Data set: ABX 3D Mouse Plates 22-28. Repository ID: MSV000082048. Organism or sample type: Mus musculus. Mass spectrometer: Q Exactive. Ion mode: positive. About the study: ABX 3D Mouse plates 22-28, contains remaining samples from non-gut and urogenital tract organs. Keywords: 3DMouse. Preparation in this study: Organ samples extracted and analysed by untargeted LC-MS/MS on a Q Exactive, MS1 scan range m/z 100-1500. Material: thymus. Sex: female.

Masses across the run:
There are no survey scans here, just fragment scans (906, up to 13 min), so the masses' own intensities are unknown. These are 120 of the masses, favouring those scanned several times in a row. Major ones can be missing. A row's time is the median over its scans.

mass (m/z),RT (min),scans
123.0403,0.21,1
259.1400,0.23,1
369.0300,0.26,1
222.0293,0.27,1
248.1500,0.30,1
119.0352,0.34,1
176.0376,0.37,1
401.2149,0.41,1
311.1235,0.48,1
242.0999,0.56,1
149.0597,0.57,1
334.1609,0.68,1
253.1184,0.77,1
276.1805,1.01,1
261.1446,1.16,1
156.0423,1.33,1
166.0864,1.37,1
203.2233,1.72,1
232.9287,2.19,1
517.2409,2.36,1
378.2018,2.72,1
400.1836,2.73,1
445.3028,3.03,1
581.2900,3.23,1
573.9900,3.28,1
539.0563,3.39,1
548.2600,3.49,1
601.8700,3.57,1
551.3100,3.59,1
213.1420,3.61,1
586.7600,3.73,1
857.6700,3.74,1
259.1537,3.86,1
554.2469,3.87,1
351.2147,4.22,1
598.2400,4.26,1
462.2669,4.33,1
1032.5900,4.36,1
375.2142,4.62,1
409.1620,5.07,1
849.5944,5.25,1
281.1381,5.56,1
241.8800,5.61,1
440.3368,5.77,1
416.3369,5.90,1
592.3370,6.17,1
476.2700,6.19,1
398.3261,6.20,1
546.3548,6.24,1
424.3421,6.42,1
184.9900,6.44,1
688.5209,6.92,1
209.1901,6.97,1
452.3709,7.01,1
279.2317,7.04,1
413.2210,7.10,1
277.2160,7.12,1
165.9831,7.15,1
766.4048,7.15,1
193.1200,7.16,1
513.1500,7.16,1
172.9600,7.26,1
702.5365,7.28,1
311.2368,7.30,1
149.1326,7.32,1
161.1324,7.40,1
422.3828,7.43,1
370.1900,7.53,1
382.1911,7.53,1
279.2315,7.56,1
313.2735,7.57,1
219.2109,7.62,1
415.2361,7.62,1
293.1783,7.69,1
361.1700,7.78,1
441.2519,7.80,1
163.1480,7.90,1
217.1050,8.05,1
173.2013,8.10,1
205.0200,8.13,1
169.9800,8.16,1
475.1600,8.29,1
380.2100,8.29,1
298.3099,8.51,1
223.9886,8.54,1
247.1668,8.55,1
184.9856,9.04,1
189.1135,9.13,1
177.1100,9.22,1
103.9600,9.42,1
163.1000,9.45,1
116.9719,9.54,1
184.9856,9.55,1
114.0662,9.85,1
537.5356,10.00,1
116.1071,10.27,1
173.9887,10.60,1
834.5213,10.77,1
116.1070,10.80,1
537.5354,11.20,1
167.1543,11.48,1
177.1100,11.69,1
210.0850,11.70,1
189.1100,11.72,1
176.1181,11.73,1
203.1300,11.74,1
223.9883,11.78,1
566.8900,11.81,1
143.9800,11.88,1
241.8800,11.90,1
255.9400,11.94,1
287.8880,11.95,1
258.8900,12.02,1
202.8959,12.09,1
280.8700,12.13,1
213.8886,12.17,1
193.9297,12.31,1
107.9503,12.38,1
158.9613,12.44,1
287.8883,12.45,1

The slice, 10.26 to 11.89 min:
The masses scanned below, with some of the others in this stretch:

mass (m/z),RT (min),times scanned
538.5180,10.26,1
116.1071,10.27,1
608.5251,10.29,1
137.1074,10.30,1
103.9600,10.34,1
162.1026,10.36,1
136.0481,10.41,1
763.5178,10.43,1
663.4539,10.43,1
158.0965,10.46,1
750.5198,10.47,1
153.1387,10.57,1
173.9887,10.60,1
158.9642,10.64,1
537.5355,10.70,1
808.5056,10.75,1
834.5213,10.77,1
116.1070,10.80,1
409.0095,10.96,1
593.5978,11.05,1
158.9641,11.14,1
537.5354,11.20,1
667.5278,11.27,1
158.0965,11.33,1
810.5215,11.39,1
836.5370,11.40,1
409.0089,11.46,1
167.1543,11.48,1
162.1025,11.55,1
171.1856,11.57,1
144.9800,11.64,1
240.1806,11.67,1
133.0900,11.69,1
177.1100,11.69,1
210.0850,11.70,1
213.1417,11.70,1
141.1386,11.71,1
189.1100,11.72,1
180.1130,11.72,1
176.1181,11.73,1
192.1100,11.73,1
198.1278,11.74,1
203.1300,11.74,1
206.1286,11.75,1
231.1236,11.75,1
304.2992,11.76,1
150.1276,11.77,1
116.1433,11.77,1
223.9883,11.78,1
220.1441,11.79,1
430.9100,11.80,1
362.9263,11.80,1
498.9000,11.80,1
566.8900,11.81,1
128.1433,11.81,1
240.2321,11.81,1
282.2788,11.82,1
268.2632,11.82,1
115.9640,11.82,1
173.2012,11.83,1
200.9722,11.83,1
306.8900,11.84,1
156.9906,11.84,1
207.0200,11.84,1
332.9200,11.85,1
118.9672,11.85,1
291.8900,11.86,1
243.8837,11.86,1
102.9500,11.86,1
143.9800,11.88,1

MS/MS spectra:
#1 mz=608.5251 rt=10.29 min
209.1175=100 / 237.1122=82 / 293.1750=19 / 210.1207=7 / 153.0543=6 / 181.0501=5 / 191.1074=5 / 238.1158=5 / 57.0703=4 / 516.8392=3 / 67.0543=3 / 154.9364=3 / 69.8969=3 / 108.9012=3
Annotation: Best ion formula, uncertain: C37H70NO5+. Estimated probability 0.59.
Assigned peaks:
  153.0543 C8H9O3+
  181.0501 C9H9O4+
  191.1074 C12H15O2+
  209.1175 C12H17O3+
  237.1122 C13H17O4+
  293.1750 C17H25O4+

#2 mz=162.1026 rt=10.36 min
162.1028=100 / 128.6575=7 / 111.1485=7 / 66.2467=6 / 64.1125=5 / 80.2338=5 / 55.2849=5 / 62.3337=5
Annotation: Composition C9H12N3+; not identified further. A better scan would help confirm this.

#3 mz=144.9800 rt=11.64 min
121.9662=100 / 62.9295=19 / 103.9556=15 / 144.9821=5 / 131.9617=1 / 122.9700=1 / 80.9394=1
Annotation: Likely inorganic or metal-containing ion. A better scan would help confirm this. Estimated probability 0.78.

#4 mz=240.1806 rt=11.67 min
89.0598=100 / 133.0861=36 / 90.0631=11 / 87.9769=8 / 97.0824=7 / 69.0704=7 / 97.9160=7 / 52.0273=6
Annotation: Best ion formula, uncertain: C10H26NO5+. Estimated probability 0.66.
Assigned peaks:
  69.0704 C5H9+
  89.0598 C4H9O2+
Chance of each structure for C10H22O5 [M+NH4]+:
  3,6,9,12-Tetraoxatetradecan-1-ol, CCOCCOCCOCCOCCO 0.48
  something else 0.52

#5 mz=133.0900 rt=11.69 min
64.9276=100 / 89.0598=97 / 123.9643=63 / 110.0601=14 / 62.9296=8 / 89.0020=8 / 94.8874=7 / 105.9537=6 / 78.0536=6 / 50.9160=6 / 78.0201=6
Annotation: Unknown.

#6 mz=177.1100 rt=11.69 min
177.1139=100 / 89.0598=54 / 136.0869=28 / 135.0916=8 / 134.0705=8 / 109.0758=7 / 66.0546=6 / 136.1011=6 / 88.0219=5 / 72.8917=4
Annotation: Possibly a dimer of the ion at 89.0598. Low-mass fragments fit 109.0758 C6H9N2+.

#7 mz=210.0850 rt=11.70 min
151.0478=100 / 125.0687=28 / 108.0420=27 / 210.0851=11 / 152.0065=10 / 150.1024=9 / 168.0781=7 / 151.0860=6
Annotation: Best ion formula, uncertain: C7H13N3NaO3+. Estimated probability 0.77.
Assigned peaks:
  108.0420 C4H7NNaO+ loss of C3H6N2O2
  125.0687 C4H10N2NaO+ loss of C3H3NO2
  151.0478 C5H8N2NaO2+ loss of C2H5NO
  152.0065 C3H3N3NaO3+ loss of C4H10
  210.0851 precursor
Chance of each structure for C7H13N3O3 [M+Na]+:
  CC(=O)NC(=O)NC(C)NC(C)=O (in silico) 0.17
  something else 0.83

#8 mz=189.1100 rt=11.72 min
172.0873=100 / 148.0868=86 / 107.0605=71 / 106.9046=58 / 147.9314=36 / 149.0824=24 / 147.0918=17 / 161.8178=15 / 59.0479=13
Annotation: Low-mass fragments fit 107.0605 C6H7N2+.

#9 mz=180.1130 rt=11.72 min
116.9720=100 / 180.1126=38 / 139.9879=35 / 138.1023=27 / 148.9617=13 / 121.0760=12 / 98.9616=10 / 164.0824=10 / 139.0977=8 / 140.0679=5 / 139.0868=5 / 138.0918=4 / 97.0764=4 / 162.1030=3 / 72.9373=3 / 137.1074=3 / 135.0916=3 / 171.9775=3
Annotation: Composition C9H14N3O+; not identified further. A better scan would help confirm this. Some main peaks are unassigned, so the spectrum may be mixed.

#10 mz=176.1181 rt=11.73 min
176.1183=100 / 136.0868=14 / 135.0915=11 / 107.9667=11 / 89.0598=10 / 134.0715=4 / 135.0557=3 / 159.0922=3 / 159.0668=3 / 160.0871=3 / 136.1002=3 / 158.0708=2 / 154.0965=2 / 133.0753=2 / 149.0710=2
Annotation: Composition C10H14N3+; not identified further. A better scan would help confirm this. Estimated probability 0.91.
Assigned peaks:
  133.0753 C8H9N2+ loss of C2H5N
  134.0715 C7H8N3+ loss of C3H6
  135.0915 C8H11N2+ loss of C2H3N
  136.0868 C7H10N3+ loss of C3H4
  136.1002 C8H12N2+•
  159.0922 C10H11N2+ loss of NH3
  160.0871 C9H10N3+ loss of CH4
  176.1183 precursor

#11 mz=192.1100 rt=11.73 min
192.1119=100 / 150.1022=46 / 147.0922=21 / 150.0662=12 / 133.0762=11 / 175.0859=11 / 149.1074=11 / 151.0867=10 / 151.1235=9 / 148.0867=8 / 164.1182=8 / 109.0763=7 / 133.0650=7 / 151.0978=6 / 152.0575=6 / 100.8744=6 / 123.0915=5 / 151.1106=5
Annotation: Low-mass fragments fit 151.0978 C7H11N4+, 150.1022 C8H12N3+, 148.0867 C8H10N3+, 123.0915 C7H11N2+, 109.0763 C6H9N2+.

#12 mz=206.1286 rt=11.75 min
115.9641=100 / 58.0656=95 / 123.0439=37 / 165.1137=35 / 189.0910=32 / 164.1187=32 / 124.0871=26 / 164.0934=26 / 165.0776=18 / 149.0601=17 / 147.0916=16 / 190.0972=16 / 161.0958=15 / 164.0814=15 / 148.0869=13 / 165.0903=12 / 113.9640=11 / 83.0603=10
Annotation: Best ion formula, uncertain: C11H16N3O+. A better scan would help confirm this.

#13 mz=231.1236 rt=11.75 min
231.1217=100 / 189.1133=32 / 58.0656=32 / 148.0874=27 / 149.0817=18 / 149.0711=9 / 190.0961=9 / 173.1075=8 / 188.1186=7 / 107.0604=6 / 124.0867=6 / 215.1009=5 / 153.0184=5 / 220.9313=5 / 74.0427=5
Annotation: Candidate ion formulas, none certain: C12H15N4O+, score 0.78. Top candidate: [M+H]+ of C12H14N4O. Assuming C12H15N4O+: assigned ions: 189.1133 C10H13N4+, 188.1186 C11H14N3+, 173.1075 C11H13N2+, 149.0817 C7H9N4+, 149.0711 C8H9N2O+, 148.0874 C8H10N3+, 124.0867 C6H10N3+, 107.0604 C6H7N2+, 58.0656 C3H8N+. Neutral losses: C2H2O to 189.1133, HNCO to 188.1186.

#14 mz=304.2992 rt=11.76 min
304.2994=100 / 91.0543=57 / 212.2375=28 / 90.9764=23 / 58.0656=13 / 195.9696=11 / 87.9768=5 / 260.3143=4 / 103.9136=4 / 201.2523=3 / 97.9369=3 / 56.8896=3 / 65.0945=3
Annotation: [M]+ of C21H38N; probably Benzododecinium, CCCCCCCCCCCC[N+](C)(C)Cc1ccccc1 or a near isomer. Estimated probability 0.84. Class: Benzene and substituted derivatives. A better scan would help confirm this.
Assigned peaks:
  58.0656 C3H8N+
  91.0543 C7H7+
  212.2375 C14H30N+ loss of C7H8
  304.2994 precursor

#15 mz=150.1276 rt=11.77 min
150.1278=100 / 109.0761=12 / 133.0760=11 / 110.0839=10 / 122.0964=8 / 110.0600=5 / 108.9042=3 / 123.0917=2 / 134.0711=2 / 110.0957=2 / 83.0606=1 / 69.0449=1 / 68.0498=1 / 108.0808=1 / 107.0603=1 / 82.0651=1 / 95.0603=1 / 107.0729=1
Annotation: Composition C10H16N+; not identified further.

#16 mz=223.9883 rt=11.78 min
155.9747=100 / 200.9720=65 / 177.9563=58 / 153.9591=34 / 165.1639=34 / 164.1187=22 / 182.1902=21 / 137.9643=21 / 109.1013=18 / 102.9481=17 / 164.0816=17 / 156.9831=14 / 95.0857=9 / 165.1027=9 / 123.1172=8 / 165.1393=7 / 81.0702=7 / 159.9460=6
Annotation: Likely inorganic or metal-containing ion. Estimated probability 0.80.

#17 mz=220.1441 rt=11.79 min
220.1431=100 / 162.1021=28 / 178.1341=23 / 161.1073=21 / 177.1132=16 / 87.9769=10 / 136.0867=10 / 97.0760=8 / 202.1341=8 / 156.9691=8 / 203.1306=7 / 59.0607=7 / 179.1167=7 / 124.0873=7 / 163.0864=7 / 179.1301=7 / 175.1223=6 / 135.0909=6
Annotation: Candidate ion formulas, none certain: C12H18N3O+, score 0.80. Top candidate: [M+H]+ of C12H17N3O. Assuming C12H18N3O+: peaks explained: 202.1341 C12H16N3+, 178.1341 C10H16N3+, 175.1223 C11H15N2+, 163.0864 C9H11N2O+, 162.1021 C9H12N3+, 161.1073 C10H13N2+, 136.0867 C7H10N3+, 135.0909 C8H11N2+, 124.0873 C6H10N3+, 97.0760 C5H9N2+, 59.0607 C2H7N2+. Neutral losses: H2O to 202.1341, C2H2O to 178.1341, CH3NO to 175.1223.

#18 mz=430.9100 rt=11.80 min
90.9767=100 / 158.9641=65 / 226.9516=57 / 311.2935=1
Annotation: Likely salt cluster ion. Estimated probability 0.80.

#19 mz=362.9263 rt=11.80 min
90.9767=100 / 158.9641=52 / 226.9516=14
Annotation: Likely salt cluster ion. Estimated probability 0.94.

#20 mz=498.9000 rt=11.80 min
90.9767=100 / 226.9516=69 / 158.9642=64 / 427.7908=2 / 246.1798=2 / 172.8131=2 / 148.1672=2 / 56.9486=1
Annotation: Likely salt cluster ion. Estimated probability 0.96.

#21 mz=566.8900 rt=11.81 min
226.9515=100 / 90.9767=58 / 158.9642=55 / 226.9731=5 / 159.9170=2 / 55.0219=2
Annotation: Likely salt cluster ion. Estimated probability 0.80.

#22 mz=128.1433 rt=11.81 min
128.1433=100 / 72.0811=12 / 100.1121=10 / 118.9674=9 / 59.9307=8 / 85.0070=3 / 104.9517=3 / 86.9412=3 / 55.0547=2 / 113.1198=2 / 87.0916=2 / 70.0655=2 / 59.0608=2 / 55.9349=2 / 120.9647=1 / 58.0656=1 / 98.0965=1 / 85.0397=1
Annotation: Best ion formula, uncertain: C8H18N+.

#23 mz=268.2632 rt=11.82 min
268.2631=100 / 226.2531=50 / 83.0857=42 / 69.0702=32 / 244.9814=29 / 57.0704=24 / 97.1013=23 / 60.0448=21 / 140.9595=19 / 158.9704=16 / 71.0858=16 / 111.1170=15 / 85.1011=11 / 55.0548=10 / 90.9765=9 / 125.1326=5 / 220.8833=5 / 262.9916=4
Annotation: C17H34NO+; most likely C17H33NO as [M+H]+. No structure assigned. Estimated probability 0.78.
Assigned peaks:
  55.0548 C4H7+
  57.0704 C4H9+
  60.0448 C2H6NO+
  69.0702 C5H9+ loss of C12H25NO
  71.0858 C5H11+ loss of C12H23NO
  83.0857 C6H11+ loss of C11H23NO
  85.1011 C6H13+ loss of C11H21NO
  97.1013 C7H13+ loss of C10H21NO
  111.1170 C8H15+ loss of C9H19NO
  125.1326 C9H17+ loss of C8H17NO
  226.2531 C15H32N+ loss of C2H2O
  268.2631 precursor
Chance of each structure for C17H33NO [M+H]+:
  N-[(E)-pentadec-2-enyl]acetamide, CCCCCCCCCCCCC=CCNC(C)=O 0.26
  something else 0.74

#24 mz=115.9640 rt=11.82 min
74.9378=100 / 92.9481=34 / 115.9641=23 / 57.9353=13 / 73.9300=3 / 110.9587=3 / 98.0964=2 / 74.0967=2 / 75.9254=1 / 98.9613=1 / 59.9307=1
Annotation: Likely inorganic or metal-containing ion. Estimated probability 0.80.

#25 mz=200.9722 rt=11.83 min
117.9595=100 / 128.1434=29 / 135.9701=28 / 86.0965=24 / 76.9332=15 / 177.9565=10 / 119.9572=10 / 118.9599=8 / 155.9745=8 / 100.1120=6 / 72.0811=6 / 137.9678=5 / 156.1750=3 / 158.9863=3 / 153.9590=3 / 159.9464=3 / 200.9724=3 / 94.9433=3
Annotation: Likely inorganic or metal-containing ion. Estimated probability 0.80.

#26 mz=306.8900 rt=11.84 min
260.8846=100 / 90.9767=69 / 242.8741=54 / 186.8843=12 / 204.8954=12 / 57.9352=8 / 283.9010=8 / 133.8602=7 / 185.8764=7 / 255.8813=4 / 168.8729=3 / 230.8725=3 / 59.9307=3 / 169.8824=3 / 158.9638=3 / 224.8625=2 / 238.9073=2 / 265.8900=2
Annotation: Likely inorganic or metal-containing ion. Estimated probability 0.80.

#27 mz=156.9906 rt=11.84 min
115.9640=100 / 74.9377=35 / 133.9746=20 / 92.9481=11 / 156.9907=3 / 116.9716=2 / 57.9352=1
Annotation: Likely inorganic or metal-containing ion. Estimated probability 0.80.

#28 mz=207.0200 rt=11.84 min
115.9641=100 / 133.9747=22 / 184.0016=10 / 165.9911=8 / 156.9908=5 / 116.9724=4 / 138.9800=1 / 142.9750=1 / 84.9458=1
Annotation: Likely inorganic or metal-containing ion. A better scan would help confirm this. Estimated probability 0.78.

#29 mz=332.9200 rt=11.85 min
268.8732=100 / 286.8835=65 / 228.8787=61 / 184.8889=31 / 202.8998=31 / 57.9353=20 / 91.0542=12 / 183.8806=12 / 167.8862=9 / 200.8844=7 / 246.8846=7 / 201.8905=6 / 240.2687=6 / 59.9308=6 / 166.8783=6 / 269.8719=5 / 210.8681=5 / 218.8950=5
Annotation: Likely inorganic or metal-containing ion. Estimated probability 0.80.

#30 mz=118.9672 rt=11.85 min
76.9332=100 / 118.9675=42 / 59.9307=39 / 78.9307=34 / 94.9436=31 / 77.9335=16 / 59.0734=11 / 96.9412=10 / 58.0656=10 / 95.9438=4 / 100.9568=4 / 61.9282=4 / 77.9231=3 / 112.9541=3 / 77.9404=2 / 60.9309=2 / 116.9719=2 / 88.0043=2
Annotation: Likely inorganic or metal-containing ion. Estimated probability 0.80.

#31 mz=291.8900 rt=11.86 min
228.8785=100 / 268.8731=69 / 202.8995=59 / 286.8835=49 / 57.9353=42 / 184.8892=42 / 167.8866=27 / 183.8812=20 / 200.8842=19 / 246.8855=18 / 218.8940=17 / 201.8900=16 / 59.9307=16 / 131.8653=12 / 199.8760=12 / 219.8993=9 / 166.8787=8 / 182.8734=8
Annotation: Likely inorganic or metal-containing ion. Estimated probability 0.80.

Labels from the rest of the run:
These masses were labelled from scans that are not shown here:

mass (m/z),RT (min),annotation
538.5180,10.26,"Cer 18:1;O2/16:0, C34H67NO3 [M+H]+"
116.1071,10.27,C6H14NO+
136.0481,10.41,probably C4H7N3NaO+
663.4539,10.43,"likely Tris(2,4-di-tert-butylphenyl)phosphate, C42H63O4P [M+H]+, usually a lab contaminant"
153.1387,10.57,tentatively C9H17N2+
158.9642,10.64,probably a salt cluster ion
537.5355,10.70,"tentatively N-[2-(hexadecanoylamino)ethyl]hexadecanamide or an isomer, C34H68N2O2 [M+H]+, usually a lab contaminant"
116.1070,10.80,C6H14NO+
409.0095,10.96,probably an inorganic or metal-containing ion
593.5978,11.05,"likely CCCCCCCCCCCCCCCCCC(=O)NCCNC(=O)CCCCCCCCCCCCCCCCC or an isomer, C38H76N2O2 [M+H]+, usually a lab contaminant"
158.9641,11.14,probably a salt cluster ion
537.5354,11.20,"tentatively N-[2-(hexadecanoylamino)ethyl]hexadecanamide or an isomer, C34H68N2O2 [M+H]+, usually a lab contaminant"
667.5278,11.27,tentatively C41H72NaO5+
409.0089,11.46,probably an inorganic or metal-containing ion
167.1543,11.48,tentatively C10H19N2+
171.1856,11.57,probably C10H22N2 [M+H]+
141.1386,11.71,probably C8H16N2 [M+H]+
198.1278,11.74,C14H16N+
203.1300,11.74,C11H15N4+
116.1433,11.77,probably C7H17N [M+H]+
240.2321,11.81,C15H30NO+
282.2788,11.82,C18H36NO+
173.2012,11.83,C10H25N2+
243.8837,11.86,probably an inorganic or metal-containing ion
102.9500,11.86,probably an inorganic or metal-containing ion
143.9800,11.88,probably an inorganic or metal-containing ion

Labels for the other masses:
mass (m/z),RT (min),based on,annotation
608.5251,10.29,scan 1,tentatively C37H70NO5+
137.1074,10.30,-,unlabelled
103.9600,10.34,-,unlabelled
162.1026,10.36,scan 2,probably C9H12N3+
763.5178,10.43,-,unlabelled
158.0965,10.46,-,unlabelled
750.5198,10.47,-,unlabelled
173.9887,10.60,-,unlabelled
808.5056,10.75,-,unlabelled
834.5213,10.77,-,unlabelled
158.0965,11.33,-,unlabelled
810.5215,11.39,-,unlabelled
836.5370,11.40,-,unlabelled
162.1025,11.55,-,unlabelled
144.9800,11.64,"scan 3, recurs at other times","probably an inorganic or metal-containing ion (perhaps background, or a peak's tail)"
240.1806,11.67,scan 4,tentatively C10H26NO5+
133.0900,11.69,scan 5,unlabelled
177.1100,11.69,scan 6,unlabelled
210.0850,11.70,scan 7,tentatively C7H13N3NaO3+
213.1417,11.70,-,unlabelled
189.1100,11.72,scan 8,unlabelled
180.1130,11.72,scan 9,probably C9H14N3O+ (the spectrum may be mixed)
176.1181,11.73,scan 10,probably C10H14N3+
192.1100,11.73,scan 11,unlabelled
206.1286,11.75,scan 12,tentatively C11H16N3O+
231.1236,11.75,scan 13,unlabelled
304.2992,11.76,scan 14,"likely Benzododecinium or an isomer, C21H38N [M]+, usually a lab contaminant"
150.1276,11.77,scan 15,probably C10H16N+
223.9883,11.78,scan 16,probably an inorganic or metal-containing ion
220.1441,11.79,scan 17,unlabelled
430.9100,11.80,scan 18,probably a salt cluster ion
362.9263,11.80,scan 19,probably a salt cluster ion
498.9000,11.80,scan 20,probably a salt cluster ion
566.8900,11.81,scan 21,probably a salt cluster ion
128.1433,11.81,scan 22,tentatively C8H18N+
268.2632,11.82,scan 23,probably C17H33NO [M+H]+
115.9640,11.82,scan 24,probably an inorganic or metal-containing ion
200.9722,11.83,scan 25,probably an inorganic or metal-containing ion
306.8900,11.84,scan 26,probably an inorganic or metal-containing ion
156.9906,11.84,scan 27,probably an inorganic or metal-containing ion
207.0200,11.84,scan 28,probably an inorganic or metal-containing ion
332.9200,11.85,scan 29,probably an inorganic or metal-containing ion
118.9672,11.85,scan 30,probably an inorganic or metal-containing ion
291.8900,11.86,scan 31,probably an inorganic or metal-containing ion